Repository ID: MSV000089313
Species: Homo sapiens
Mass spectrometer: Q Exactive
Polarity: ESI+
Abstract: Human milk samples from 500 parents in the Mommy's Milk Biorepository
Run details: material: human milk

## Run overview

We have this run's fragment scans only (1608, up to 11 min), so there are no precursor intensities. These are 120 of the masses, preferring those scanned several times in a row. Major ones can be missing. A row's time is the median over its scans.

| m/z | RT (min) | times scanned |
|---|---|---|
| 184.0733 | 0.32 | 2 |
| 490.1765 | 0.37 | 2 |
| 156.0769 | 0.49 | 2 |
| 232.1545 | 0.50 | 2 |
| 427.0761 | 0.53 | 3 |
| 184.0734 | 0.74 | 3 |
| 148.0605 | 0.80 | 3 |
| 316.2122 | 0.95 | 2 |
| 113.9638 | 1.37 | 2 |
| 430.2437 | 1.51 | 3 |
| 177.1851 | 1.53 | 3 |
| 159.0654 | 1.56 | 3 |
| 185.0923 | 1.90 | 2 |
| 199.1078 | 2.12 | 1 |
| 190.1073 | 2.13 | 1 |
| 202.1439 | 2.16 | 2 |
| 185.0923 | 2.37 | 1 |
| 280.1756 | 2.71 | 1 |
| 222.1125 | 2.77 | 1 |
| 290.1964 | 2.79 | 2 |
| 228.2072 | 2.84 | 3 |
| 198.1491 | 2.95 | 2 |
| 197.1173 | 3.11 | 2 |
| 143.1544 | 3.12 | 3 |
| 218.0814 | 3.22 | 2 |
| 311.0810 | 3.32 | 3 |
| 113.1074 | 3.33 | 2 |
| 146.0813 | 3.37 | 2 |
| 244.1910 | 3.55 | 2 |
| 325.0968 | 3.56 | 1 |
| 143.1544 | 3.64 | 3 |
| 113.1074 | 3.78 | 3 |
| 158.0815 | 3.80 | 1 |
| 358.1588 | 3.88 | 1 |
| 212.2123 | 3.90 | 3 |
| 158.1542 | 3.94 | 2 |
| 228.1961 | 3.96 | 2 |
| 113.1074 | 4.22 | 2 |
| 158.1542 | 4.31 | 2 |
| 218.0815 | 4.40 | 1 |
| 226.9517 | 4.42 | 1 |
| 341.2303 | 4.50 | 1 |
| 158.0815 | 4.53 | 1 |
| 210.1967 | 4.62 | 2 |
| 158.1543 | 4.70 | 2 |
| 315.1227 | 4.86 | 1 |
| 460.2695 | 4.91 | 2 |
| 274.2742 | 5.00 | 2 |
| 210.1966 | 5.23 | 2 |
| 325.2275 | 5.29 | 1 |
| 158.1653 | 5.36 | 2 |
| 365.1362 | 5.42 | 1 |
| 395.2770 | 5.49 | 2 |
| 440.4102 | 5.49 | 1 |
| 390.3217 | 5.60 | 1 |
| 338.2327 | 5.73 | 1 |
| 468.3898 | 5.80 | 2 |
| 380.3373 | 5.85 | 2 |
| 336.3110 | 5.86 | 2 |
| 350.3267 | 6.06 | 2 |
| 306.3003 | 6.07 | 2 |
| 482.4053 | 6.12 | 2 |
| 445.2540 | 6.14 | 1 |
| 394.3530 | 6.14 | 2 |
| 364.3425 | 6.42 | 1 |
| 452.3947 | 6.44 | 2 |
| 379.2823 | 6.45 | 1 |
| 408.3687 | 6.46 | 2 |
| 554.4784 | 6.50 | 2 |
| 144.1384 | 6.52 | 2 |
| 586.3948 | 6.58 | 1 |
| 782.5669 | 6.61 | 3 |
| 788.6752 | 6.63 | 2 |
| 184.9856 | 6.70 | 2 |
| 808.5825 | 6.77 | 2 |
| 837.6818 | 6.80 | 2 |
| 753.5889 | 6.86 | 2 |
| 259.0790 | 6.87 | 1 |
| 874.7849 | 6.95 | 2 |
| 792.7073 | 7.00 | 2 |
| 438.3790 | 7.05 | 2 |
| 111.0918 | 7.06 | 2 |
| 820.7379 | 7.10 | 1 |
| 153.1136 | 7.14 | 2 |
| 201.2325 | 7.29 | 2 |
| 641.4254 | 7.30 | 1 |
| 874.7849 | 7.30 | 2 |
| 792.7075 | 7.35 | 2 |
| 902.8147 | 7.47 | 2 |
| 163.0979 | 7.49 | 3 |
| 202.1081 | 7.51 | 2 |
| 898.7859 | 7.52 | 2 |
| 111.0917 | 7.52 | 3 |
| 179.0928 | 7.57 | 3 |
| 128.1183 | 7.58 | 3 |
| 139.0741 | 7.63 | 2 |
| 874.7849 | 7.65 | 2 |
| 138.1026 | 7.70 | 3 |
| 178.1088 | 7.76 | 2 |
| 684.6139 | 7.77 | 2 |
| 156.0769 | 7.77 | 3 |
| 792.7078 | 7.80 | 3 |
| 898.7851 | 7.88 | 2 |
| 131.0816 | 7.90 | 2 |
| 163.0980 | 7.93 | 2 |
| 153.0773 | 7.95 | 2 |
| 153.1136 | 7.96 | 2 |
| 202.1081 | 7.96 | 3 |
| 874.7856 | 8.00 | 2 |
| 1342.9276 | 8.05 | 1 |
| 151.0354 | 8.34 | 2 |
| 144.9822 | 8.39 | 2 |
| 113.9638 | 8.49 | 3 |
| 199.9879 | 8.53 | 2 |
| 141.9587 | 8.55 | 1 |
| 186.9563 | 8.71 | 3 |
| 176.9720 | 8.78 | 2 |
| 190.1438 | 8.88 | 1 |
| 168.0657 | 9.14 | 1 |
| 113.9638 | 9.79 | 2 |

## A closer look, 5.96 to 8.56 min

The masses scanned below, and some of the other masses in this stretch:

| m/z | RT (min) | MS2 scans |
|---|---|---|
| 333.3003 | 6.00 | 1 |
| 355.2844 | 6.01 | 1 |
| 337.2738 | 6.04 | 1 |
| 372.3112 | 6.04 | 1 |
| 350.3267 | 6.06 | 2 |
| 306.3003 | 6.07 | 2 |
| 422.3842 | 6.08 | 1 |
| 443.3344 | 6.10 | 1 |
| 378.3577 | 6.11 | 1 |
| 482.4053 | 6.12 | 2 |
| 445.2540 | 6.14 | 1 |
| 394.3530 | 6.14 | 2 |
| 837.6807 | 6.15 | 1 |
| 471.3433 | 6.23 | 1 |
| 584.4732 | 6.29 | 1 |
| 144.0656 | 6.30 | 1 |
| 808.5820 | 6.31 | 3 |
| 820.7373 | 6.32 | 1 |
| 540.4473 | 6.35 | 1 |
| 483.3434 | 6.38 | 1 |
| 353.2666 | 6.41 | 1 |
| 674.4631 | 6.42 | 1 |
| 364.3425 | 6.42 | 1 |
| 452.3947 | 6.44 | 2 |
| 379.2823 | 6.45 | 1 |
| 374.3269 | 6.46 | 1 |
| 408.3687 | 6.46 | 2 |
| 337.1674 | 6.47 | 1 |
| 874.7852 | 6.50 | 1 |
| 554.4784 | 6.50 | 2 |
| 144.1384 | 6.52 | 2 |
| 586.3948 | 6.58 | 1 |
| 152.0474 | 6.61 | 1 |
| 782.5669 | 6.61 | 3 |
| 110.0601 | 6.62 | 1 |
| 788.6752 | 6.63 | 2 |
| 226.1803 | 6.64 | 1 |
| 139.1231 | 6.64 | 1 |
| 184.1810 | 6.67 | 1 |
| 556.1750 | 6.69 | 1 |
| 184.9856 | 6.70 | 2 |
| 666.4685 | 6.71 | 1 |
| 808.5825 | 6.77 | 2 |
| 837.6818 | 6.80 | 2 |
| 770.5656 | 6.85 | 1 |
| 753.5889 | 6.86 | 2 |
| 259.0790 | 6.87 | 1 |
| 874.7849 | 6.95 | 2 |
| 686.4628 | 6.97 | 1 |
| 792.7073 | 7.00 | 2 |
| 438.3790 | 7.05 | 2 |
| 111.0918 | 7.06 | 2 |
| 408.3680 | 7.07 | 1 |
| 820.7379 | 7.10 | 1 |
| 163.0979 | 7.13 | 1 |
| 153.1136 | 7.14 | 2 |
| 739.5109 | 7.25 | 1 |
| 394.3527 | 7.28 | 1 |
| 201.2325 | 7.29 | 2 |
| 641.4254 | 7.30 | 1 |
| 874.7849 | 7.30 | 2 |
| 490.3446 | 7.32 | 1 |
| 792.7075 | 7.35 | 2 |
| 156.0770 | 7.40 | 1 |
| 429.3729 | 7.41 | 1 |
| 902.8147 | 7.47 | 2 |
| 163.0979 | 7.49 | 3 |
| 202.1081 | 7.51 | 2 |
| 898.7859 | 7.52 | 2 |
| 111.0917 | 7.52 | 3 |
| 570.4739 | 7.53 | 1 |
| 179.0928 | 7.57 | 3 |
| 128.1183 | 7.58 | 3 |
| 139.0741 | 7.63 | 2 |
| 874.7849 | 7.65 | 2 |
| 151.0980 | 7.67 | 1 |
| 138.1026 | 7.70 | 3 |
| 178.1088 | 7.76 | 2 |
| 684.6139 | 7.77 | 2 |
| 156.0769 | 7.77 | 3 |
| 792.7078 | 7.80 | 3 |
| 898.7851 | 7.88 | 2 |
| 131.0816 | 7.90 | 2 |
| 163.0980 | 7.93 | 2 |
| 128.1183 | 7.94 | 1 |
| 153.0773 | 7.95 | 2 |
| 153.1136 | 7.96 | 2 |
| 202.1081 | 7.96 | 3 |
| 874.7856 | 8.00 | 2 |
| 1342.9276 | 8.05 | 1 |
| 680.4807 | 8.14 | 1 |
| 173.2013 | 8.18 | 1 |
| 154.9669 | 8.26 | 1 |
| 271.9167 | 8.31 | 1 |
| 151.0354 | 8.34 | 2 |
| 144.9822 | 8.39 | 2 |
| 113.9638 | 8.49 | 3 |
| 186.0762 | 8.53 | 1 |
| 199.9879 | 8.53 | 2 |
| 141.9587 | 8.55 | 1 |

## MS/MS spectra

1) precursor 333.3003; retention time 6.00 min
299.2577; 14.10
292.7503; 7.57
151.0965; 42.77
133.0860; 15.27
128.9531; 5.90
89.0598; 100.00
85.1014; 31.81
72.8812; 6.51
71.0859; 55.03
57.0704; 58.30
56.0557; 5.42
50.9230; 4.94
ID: [M+H]+ of C19H40O4; a weak lead is 2-[2-(2-tridecoxyethoxy)ethoxy]ethanol, CCCCCCCCCCCCCOCCOCCOCCO or something close to it. Class: Organooxygen compounds.
Peaks: 299.2577 C18H35O3+ | 151.0965 C6H15O4+ | 85.1014 C6H13+ | 71.0859 C5H11+ | 57.0704 C4H9+

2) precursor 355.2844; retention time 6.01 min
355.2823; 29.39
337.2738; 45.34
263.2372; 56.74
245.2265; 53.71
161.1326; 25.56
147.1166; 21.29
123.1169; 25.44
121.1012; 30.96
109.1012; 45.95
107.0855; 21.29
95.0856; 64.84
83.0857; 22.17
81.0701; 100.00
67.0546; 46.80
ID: C21H39O4+; most likely C21H38O4 as [M+H]+. No structure assigned.
Peaks: 355.2823 precursor | 337.2738 C21H37O3+ (H2O lost) | 263.2372 C18H31O+ (C3H8O3 lost) | 245.2265 C18H29+ | 161.1326 C12H17+ | 147.1166 C11H15+ | 123.1169 C9H15+ | 121.1012 C9H13+ | 109.1012 C8H13+ | 107.0855 C8H11+ | 95.0856 C7H11+ | 83.0857 C6H11+ | 81.0701 C6H9+ | 67.0546 C5H7+

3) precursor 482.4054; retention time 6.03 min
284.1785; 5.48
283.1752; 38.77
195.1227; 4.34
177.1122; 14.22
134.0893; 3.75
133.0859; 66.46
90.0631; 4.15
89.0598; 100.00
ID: C25H56NO7+; most likely C25H52O7 as [M+NH4]+. No structure assigned. Class: Organooxygen compounds.
Candidates for C25H52O7 [M+NH4]+, with the chance of each: 0.27 CCCCCCCCCCCCCOCCOCCOCCOCCOCCOCCO | 0.08 CCCCCCCCCCCC(C)OCCOCCOCCOCCOCCOCCO (in silico) | 0.65 not listed
Peaks: 283.1752 C12H27O7+ | 195.1227 C8H19O5+

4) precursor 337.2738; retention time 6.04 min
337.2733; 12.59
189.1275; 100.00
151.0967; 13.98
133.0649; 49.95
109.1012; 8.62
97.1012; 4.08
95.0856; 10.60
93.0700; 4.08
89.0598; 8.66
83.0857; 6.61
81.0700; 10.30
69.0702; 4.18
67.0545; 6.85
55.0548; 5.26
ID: Composition C21H37O3+; not identified further. Much of the strong signal is not assigned to this ion.

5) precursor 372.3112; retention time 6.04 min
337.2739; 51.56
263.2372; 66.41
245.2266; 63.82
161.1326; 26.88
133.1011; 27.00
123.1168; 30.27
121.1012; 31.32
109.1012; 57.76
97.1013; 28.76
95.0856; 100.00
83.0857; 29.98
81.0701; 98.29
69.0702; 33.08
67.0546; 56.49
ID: Elutes with scan 2, and together they fit one molecule, C21H38O4, as [M+H]+ there and [M+NH4]+ here. [M+NH4]+ of C21H38O4. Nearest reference: MG 18:2; the fit is partial. Compound class: monoacylglycerol.
Peaks: 337.2739 C21H37O3+ (H2O + NH3 lost) | 263.2372 C18H31O+ | 245.2266 C18H29+ | 161.1326 C12H17+ | 133.1011 C10H13+ | 123.1168 C9H15+ | 121.1012 C9H13+ | 109.1012 C8H13+ | 97.1013 C7H13+ | 95.0856 C7H11+ | 83.0857 C6H11+ | 81.0701 C6H9+

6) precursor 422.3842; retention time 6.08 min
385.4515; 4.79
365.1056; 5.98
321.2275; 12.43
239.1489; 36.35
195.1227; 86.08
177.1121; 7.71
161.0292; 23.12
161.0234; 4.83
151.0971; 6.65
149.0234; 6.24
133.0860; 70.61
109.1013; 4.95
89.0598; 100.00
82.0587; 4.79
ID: C23H52NO5+; most likely C23H48O5 as [M+NH4]+. No structure assigned.
Candidates for C23H48O5 [M+NH4]+, with the chance of each: 0.48 2-[2-[2-(2-pentadecoxyethoxy)ethoxy]ethoxy]ethanol, CCCCCCCCCCCCCCCOCCOCCOCCOCCO | 0.52 not listed
Peaks: 195.1227 C8H19O5+ | 151.0971 C6H15O4+ | 109.1013 C8H13+

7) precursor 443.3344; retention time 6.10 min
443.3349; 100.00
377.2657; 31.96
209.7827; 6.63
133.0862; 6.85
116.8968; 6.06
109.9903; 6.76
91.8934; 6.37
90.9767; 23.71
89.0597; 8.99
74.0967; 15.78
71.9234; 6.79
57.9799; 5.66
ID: Composition C23H48NaO6+; not identified further. Another ion of the same compound would help confirm this.

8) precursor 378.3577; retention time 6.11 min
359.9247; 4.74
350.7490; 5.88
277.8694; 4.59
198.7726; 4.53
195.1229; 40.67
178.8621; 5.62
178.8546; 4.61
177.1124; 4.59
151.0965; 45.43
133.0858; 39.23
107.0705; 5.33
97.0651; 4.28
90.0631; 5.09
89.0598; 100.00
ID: Best ion formula, uncertain: C21H48NO4+.
Candidates for C21H44O4 [M+NH4]+, with the chance of each: 0.47 2-[2-(2-pentadecoxyethoxy)ethoxy]ethanol, CCCCCCCCCCCCCCCOCCOCCOCCO | 0.53 not listed
Peaks: 151.0965 C6H15O4+ | 107.0705 C4H11O3+ | 97.0651 C6H9O+

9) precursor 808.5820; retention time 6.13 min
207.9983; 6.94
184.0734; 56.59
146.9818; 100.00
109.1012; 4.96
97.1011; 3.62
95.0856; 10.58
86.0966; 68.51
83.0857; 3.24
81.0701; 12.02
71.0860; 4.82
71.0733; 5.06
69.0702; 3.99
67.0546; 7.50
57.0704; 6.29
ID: Best ion formula, uncertain: C44H84NNaO8P+.
Peaks: 207.9983 C3H8NNaO6P+ | 146.9818 C2H5NaO4P+ | 109.1012 C8H13+ | 95.0856 C7H11+ | 86.0966 C5H12N+ | 81.0701 C6H9+ | 71.0860 C5H11+ | 67.0546 C5H7+ | 57.0704 C4H9+

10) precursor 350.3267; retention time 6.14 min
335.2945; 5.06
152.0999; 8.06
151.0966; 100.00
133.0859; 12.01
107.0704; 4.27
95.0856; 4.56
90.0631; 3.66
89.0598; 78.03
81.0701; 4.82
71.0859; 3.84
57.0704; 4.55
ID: Elutes with scan 1, and together they fit one molecule, C19H40O4, as [M+H]+ there and [M+NH4]+ here. [M+NH4]+ of C19H40O4; a weak lead is 2-[2-(2-tridecoxyethoxy)ethoxy]ethanol, CCCCCCCCCCCCCOCCOCCOCCO or something close to it. Class: Organooxygen compounds.
Peaks: 151.0966 C6H15O4+ | 107.0704 C4H11O3+ | 95.0856 C7H11+ | 81.0701 C6H9+ | 57.0704 C4H9+

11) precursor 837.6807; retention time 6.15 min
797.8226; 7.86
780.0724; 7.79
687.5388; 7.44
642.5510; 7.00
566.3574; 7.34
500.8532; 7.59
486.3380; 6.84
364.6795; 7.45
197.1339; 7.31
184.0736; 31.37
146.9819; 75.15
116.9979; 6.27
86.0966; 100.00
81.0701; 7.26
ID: Low-mass fragments fit 86.0966 C5H12N+, 81.0701 C6H9+. No confident formula. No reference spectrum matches.

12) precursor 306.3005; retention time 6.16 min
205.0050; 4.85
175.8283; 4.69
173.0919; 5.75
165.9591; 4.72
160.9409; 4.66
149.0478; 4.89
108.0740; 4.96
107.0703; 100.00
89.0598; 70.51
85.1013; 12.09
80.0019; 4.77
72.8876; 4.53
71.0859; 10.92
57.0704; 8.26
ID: [M+NH4]+ of C17H36O3; a weak lead is 2-(2-tridecoxyethoxy)ethanol, CCCCCCCCCCCCCOCCOCCO or something close to it.
Peaks: 107.0703 C4H11O3+ | 85.1013 C6H13+ | 71.0859 C5H11+ | 57.0704 C4H9+

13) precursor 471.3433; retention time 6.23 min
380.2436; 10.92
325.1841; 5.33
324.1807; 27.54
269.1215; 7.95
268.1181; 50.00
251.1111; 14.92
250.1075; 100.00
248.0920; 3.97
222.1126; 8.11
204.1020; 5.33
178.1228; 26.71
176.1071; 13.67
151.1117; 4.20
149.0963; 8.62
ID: Low-mass fragments fit 149.0963 C10H13O+. Ranked ion formulas (unconfirmed): C25H47N2O6+, score 0.08. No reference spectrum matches.

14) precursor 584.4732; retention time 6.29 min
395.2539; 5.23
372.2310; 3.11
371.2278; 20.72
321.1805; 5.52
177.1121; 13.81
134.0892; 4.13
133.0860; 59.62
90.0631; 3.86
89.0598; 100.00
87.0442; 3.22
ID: [M+NH4]+ of C30H62O9; a weak lead is CCCCCCCCCCCCCCOCCOCCOCCOCCOCCOCCOCCOCCO or something close to it. Class: Organooxygen compounds.
Peaks: 371.2278 C16H35O9+ | 177.1121 C8H17O4+ | 133.0860 C6H13O3+ | 89.0598 C4H9O2+

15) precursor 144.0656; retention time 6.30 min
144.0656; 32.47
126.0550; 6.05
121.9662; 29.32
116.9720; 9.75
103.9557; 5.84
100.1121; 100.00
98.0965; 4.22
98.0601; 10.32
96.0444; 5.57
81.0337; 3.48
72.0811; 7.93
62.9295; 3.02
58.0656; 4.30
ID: Composition C6H10NO3+; not identified further. Another ion of the same compound would help confirm this. Much of the strong signal is not assigned to this ion.

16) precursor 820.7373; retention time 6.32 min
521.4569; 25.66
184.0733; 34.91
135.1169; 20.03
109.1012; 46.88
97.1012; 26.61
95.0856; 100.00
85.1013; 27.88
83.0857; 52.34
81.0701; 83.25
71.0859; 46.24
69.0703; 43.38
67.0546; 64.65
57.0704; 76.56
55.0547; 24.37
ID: Low-mass fragments fit 135.1169 C10H15+, 109.1012 C8H13+, 97.1012 C7H13+, 95.0856 C7H11+, 85.1013 C6H13+, 83.0857 C6H11+, 81.0701 C6H9+, 71.0859 C5H11+, 69.0703 C5H9+, 67.0546 C5H7+, 55.0547 C4H7+. No confident formula. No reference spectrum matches.

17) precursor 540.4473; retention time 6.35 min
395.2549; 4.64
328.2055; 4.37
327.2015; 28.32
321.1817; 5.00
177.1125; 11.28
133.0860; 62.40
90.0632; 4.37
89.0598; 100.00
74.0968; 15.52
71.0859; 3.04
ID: [M+NH4]+ of C28H58O8; a weak lead is CCCCCCCCCCCCCCOCCOCCOCCOCCOCCOCCOCCO or something close to it. Class: Organooxygen compounds.
Peaks: 327.2015 C14H31O8+

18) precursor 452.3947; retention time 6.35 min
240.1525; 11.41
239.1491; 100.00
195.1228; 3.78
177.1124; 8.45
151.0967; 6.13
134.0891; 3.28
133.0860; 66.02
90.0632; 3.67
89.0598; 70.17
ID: Likely CCCCCCCCCCCCCCOCCOCCOCCOCCOCCO or a close isomer (C24H50O6, [M+NH4]+). Class: Organooxygen compounds.
Peaks: 239.1491 C10H23O6+ | 151.0967 C6H15O4+

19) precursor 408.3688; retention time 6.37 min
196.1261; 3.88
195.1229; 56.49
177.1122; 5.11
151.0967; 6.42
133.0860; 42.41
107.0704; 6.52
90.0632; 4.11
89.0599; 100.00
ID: [M+NH4]+ of C22H46O5; a weak lead is 2-[2-[2-(2-tetradecoxyethoxy)ethoxy]ethoxy]ethanol, CCCCCCCCCCCCCCOCCOCCOCCOCCO or something close to it. Class: Organooxygen compounds.
Peaks: 195.1229 C8H19O5+ | 151.0967 C6H15O4+ | 107.0704 C4H11O3+

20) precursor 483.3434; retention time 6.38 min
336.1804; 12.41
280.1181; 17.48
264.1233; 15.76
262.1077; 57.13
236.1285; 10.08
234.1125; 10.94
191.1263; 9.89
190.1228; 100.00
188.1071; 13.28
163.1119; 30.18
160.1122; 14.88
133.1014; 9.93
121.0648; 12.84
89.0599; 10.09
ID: Ranked ion formulas (unconfirmed): C26H47N2O6+, score 0.58. If right, neutral C26H43NO6, [M+NH4]+. Assuming C26H47N2O6+: peaks explained: 264.1233 C14H18NO4+, 262.1077 C14H16NO4+, 236.1285 C13H18NO3+, 234.1125 C13H16NO3+, 190.1228 C12H16NO+, 188.1071 C12H14NO+, 163.1119 C11H15O+, 160.1122 C11H14N+, 133.1014 C10H13+, 121.0648 C8H9O+. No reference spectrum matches.

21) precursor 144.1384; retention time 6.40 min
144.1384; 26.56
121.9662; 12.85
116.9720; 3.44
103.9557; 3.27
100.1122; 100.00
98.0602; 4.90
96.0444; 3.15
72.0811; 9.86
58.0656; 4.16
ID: C8H18NO+; most likely C8H17NO as [M+H]+. No structure assigned.
Peaks: 144.1384 precursor | 100.1122 C6H14N+ (C2H4O lost) | 72.0811 C4H10N+ (C4H8O lost) | 58.0656 C3H8N+ (C5H10O lost)

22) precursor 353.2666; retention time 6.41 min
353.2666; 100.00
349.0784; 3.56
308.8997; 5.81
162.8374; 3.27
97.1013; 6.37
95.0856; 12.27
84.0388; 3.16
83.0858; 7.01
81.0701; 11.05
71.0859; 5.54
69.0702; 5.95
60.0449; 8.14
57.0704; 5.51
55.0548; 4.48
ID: Low-mass fragments fit 97.1013 C7H13+, 95.0856 C7H11+, 83.0858 C6H11+, 81.0701 C6H9+, 71.0859 C5H11+, 69.0702 C5H9+, 60.0449 C2H6NO+, 57.0704 C4H9+. No confident formula. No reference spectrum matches.

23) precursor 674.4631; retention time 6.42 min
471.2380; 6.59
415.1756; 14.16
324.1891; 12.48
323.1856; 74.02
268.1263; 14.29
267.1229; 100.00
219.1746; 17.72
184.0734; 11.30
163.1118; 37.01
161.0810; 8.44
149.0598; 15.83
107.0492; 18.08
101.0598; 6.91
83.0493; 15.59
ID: [M+NH4]+ of C39H60O8, probably CC(C)(C)c1cc(CCC(=O)OCC(CO)(CO)COC(=O)CCc2cc(C(C)(C)C)c(O)c(C(C)(C)C)c2)cc(C(C)(C)C)c1O. Class: Benzene and substituted derivatives.
Candidates for C39H60O8 [M+NH4]+, with the chance of each: 0.75 CC(C)(C)c1cc(CCC(=O)OCC(CO)(CO)COC(=O)CCc2cc(C(C)(C)C)c(O)c(C(C)(C)C)c2)cc(C(C)(C)C)c1O | 0.25 not listed
Peaks: 323.1856 C18H27O5+ | 267.1229 C14H19O5+ | 219.1746 C15H23O+ (piece *Cc1cc(C(C)(C)C)c(O)c(C(C)(C)C)c1) | 163.1118 C11H15O+ | 161.0810 C7H13O4+ | 149.0598 C9H9O2+ | 107.0492 C7H7O+ hydroxybenzyl | 101.0598 C5H9O2+ | 83.0493 C5H7O+

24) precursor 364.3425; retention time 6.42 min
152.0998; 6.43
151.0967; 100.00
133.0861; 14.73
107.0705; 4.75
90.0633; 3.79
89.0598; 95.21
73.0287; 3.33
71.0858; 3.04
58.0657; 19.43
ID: [M+NH4]+ of C20H42O4; a weak lead is 2-[2-(2-tetradecoxyethoxy)ethoxy]ethanol, CCCCCCCCCCCCCCOCCOCCOCCO or something close to it. Class: Organooxygen compounds.
Peaks: 151.0967 C6H15O4+ | 107.0705 C4H11O3+

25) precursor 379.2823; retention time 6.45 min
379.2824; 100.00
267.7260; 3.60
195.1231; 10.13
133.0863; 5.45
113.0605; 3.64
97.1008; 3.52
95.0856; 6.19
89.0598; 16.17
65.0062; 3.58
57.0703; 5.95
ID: Best ion formula, uncertain: C21H40NaO4+.
Candidates for C21H40O4 [M+Na]+, with the chance of each: 0.12 diethyl 2-tetradecylpropanedioate, CCCCCCCCCCCCCCC(C(=O)OCC)C(=O)OCC | 0.04 FAHFA 18:0/3:0, CCCCCCCCCCCCCCCCCC(=O)OC(C)C(=O)O | 0.84 not listed
Peaks: 379.2824 precursor | 113.0605 C6H9O2+ | 97.1008 C7H13+ | 95.0856 C7H11+ | 57.0703 C4H9+

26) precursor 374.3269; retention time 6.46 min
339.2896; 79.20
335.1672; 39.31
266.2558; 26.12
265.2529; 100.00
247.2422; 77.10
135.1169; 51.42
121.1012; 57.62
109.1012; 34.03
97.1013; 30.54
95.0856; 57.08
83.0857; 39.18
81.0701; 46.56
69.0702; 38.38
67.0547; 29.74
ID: Tentative: MG 18:1 (C21H40O4, [M+NH4]+). The chain is known only by its carbons and double bonds. (monoacylglycerol).
Peaks: 339.2896 C21H39O3+ (H2O + NH3 lost) | 265.2529 C18H33O+ | 247.2422 C18H31+ | 135.1169 C10H15+ | 121.1012 C9H13+ | 109.1012 C8H13+ | 97.1013 C7H13+ | 95.0856 C7H11+ | 83.0857 C6H11+ | 81.0701 C6H9+

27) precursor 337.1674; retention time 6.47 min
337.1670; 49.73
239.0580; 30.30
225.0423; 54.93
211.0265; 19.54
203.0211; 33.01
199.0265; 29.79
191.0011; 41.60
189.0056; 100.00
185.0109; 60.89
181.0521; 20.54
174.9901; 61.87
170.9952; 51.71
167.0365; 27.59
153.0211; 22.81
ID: Reads as metal adduct ion.

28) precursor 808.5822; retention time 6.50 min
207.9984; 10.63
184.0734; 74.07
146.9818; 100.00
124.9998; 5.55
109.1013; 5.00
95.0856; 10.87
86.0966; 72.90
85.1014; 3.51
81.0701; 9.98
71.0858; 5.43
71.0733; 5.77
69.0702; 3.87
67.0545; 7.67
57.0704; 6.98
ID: Best ion formula, uncertain: C44H84NNaO8P+. Class: Glycerophospholipids.
Peaks: 207.9984 C3H8NNaO6P+ | 146.9818 C2H5NaO4P+ | 109.1013 C8H13+ | 95.0856 C7H11+ | 86.0966 C5H12N+ | 81.0701 C6H9+ | 71.0858 C5H11+ | 67.0545 C5H7+ | 57.0704 C4H9+

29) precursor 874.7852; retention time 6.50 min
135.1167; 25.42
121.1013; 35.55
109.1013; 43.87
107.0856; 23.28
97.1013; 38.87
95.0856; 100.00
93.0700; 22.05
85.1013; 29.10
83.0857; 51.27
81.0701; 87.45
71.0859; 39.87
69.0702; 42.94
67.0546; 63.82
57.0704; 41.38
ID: Best ion formula, uncertain: C55H104NO6+.
Peaks: 135.1167 C10H15+ | 121.1013 C9H13+ | 109.1013 C8H13+ | 107.0856 C8H11+ | 97.1013 C7H13+ | 95.0856 C7H11+ | 93.0700 C7H9+ | 85.1013 C6H13+ | 83.0857 C6H11+ | 81.0701 C6H9+ | 71.0859 C5H11+ | 69.0702 C5H9+ | 67.0546 C5H7+ | 57.0704 C4H9+

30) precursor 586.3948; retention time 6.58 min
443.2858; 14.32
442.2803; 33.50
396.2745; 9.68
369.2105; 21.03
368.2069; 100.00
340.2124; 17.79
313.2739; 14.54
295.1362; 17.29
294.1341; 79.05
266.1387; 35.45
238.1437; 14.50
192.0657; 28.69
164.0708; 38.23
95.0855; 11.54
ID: Low-mass fragments fit 95.0855 C7H11+. Ranked ion formulas (unconfirmed): C31H56NO9+, score 0.49. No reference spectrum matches.

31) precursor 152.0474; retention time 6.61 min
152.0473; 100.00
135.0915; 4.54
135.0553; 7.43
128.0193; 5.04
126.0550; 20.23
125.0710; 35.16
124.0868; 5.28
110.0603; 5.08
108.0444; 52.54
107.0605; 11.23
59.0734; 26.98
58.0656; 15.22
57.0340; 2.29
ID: Best ion formula, uncertain: C6H11KNO+. Another ion of the same compound would help confirm this.

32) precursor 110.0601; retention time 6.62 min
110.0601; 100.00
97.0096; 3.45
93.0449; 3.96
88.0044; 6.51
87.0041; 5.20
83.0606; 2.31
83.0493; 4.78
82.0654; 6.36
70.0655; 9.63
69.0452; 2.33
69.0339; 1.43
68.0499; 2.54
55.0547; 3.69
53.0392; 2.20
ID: Best ion formula, uncertain: C6H8NO+.
Peaks: 110.0601 precursor | 83.0493 C5H7O+ (HCN lost) | 82.0654 C5H8N+ (CO lost) | 69.0339 C4H5O+ (C2H3N lost) | 68.0499 C4H6N+ (C2H2O lost) | 55.0547 C4H7+ (C2HNO lost) | 53.0392 C4H5+ (C2H3NO lost)

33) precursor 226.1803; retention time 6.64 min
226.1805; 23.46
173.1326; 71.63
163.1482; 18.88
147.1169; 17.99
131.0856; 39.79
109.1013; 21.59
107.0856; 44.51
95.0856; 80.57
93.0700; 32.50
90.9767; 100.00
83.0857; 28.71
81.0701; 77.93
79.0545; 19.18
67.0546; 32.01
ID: Composition C13H24NO2+; not identified further.
Peaks: 226.1805 precursor | 173.1326 C13H17+ (2 H2O + NH3 lost) | 163.1482 C12H19+ (CH5NO2 lost) | 147.1169 C11H15+ | 131.0856 C10H11+ | 109.1013 C8H13+ | 107.0856 C8H11+ | 95.0856 C7H11+ | 93.0700 C7H9+ | 83.0857 C6H11+ | 81.0701 C6H9+ | 79.0545 C6H7+ | 67.0546 C5H7+

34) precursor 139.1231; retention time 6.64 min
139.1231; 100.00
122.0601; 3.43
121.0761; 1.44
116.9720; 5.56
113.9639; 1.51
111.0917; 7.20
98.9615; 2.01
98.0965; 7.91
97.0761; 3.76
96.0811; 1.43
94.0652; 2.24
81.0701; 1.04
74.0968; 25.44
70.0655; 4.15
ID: Best ion formula, uncertain: C8H15N2+.
Peaks: 139.1231 precursor | 111.0917 C6H11N2+ (C2H4 lost) | 98.0965 C6H12N+ (C2H3N lost) | 97.0761 C5H9N2+ (C3H6 lost) | 96.0811 C6H10N+ (C2H5N lost) | 94.0652 C6H8N+ (C2H7N lost) | 81.0701 C6H9+ (C2H6N2 lost) | 74.0968 C4H12N+ (C4H3N lost) | 70.0655 C4H8N+ (C4H7N lost)

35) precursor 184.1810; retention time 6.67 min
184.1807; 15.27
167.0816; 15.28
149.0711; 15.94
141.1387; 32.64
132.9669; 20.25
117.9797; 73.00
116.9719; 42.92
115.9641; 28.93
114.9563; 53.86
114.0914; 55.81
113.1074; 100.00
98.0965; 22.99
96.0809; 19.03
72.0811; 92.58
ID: Best ion formula, uncertain: C10H22N3+. Much of the strong signal is not assigned to this ion.

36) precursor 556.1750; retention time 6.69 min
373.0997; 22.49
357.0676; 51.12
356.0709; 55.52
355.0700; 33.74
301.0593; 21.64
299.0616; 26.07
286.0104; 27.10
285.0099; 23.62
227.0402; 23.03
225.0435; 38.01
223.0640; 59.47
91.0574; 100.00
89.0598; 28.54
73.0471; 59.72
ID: Reads as siloxane background ion. A better scan would help confirm this.

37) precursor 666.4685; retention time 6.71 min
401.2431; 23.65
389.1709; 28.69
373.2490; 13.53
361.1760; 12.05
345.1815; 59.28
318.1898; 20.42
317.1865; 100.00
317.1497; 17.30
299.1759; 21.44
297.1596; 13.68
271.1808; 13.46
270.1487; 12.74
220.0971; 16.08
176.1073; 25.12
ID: Best ion formula, uncertain: C36H64N3O8+.
Peaks: 373.2490 C22H33N2O3+ | 361.1760 C19H25N2O5+ | 345.1815 C19H25N2O4+ | 317.1865 C18H25N2O3+ | 317.1497 C17H21N2O4+ | 299.1759 C18H23N2O2+ | 297.1596 C18H21N2O2+ | 271.1808 C17H23N2O+ | 270.1487 C17H20NO2+ | 220.0971 C12H14NO3+ | 176.1073 C11H14NO+

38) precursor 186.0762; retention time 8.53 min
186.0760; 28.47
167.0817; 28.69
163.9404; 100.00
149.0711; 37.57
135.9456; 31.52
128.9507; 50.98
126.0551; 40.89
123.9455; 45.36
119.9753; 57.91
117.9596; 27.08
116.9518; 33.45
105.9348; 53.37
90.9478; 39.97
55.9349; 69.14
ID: Reads as inorganic or metal-containing ion.

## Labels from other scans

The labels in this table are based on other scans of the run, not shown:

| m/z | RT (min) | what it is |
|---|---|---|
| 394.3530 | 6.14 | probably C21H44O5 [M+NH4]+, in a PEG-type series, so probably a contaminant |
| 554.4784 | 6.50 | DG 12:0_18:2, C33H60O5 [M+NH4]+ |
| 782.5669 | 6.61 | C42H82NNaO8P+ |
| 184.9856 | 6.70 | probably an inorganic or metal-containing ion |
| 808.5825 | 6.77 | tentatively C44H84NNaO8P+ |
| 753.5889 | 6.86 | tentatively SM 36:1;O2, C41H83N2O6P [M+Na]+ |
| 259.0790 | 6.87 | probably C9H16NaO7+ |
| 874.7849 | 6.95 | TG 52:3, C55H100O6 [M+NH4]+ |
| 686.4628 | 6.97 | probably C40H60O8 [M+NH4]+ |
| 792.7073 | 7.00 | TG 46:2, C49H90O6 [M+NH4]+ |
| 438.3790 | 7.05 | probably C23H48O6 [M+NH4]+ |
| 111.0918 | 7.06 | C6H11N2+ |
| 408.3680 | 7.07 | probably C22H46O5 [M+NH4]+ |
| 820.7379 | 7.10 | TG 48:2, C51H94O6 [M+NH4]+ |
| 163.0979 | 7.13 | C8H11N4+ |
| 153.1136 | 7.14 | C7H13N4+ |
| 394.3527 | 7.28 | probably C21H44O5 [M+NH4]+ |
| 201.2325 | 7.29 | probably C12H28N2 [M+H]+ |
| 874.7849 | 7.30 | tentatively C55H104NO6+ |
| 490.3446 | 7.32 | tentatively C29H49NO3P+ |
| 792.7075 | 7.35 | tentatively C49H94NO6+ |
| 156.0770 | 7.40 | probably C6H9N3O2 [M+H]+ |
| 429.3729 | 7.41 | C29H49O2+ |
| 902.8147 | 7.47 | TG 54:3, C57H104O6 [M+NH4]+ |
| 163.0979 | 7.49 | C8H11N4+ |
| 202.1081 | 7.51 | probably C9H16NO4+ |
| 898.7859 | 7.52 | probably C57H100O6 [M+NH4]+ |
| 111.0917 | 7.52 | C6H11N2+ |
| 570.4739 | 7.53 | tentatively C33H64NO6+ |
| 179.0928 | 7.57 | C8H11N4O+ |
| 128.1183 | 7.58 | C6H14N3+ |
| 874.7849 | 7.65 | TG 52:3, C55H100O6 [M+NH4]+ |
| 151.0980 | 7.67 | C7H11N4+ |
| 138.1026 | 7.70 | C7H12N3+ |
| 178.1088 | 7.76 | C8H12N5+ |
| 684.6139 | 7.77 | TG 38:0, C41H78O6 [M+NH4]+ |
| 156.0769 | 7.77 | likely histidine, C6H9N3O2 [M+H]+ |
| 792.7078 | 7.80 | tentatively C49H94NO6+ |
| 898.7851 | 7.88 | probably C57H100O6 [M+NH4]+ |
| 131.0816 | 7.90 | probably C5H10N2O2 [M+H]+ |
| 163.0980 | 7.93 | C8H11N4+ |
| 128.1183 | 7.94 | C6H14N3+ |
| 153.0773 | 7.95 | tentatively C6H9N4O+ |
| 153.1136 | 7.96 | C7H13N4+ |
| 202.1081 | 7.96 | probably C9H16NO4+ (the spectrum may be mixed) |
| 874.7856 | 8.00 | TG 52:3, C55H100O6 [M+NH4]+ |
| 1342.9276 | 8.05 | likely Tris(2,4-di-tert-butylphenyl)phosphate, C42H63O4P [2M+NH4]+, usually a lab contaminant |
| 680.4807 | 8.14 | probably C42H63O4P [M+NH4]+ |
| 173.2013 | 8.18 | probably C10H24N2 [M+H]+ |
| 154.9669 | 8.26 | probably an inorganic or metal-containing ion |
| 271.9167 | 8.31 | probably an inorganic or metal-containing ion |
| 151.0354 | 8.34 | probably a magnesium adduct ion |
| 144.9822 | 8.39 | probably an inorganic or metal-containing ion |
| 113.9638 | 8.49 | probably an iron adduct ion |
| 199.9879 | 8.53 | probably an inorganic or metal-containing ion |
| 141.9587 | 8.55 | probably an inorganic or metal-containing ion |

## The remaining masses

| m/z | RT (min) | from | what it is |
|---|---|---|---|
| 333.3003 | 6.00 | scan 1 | tentatively 2-[2-(2-tridecoxyethoxy)ethoxy]ethanol or an isomer, C19H40O4 [M+H]+, usually a lab contaminant |
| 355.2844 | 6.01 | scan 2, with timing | probably [M+H]+ of the molecule that gives 372.3112 (tentatively MG 18:2 or an isomer) |
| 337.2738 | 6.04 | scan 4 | probably C21H37O3+ (the spectrum may be mixed) |
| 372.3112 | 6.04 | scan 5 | tentatively MG 18:2 or an isomer, C21H38O4 [M+NH4]+ |
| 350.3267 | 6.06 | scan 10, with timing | probably [M+NH4]+ of the molecule that gives 333.3003 (tentatively 2-[2-(2-tridecoxyethoxy)ethoxy]ethanol or an isomer), usually a lab contaminant |
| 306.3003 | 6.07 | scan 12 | tentatively 2-(2-tridecoxyethoxy)ethanol or an isomer, C17H36O3 [M+NH4]+, usually a lab contaminant |
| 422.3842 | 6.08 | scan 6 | probably C23H48O5 [M+NH4]+ |
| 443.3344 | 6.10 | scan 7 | probably C23H48NaO6+ |
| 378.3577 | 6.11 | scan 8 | tentatively C21H48NO4+ |
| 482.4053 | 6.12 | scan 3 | probably C25H52O7 [M+NH4]+, in a PEG-type series, so probably a contaminant |
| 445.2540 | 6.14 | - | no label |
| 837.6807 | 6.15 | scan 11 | no label |
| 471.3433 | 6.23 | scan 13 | no label |
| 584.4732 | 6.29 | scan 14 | tentatively CCCCCCCCCCCCCCOCCOCCOCCOCCOCCOCCOCCOCCO or an isomer, C30H62O9 [M+NH4]+, usually a lab contaminant |
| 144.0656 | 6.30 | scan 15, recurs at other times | probably C6H10NO3+ (the spectrum may be mixed) (perhaps background, or a peak's tail) |
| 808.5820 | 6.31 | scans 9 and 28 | tentatively C44H84NNaO8P+ |
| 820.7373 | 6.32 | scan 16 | no label |
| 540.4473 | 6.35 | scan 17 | tentatively CCCCCCCCCCCCCCOCCOCCOCCOCCOCCOCCOCCO or an isomer, C28H58O8 [M+NH4]+, usually a lab contaminant |
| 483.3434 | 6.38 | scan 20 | no label |
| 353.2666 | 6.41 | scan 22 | no label |
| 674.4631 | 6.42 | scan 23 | likely CC(C)(C)c1cc(CCC(=O)OCC(CO)(CO)COC(=O)CCc2cc(C(C)(C)C)c(O)c(C(C)(C)C)c2)cc(C(C)(C)C)c1O, C39H60O8 [M+NH4]+, usually a lab contaminant |
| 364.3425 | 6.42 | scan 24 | tentatively 2-[2-(2-tetradecoxyethoxy)ethoxy]ethanol or an isomer, C20H42O4 [M+NH4]+, usually a lab contaminant |
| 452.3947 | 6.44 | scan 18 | likely CCCCCCCCCCCCCCOCCOCCOCCOCCOCCO or an isomer, C24H50O6 [M+NH4]+, usually a lab contaminant |
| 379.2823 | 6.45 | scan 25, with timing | probably [M+Na]+ of the molecule that gives 374.3269 (tentatively MG 18:1 or an isomer) |
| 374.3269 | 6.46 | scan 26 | tentatively MG 18:1 or an isomer, C21H40O4 [M+NH4]+ |
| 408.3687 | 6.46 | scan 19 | tentatively 2-[2-[2-(2-tetradecoxyethoxy)ethoxy]ethoxy]ethanol or an isomer, C22H46O5 [M+NH4]+, usually a lab contaminant |
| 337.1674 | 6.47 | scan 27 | probably a metal adduct ion |
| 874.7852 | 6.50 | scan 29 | tentatively C55H104NO6+ |
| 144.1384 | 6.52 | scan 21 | probably C8H17NO [M+H]+ |
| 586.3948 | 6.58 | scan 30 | no label |
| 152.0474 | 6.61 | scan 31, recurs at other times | tentatively C6H11KNO+ (perhaps background, or a peak's tail) |
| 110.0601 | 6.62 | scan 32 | tentatively C6H8NO+ |
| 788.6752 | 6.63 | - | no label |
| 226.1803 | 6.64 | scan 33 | C13H24NO2+ |
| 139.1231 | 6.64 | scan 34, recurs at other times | tentatively C8H15N2+ (perhaps background, or a peak's tail) |
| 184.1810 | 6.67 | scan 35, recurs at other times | tentatively C10H22N3+ (the spectrum may be mixed) (perhaps background, or a peak's tail) |
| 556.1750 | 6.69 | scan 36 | probably a siloxane background ion |
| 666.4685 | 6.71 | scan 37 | tentatively C36H64N3O8+ |
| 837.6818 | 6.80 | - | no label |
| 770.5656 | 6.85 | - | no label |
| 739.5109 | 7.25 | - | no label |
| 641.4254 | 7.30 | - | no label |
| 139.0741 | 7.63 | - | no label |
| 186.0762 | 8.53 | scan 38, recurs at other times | probably an inorganic or metal-containing ion (perhaps background, or a peak's tail) |

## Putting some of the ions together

- At 6.00 min, 2 masses probably come from one molecule, tentatively 2-[2-(2-tridecoxyethoxy)ethoxy]ethanol or an isomer (C19H40O4), usually a lab contaminant: 333.3003 [M+H]+ and 350.3267 [M+NH4]+.
- At 6.04 min, 2 masses probably come from one molecule, tentatively MG 18:2 or an isomer (C21H38O4): 372.3112 [M+NH4]+ and 355.2844 [M+H]+.
- At 6.46 min, 2 masses probably come from one molecule, tentatively MG 18:1 or an isomer (C21H40O4): 374.3269 [M+NH4]+ and 379.2823 [M+Na]+.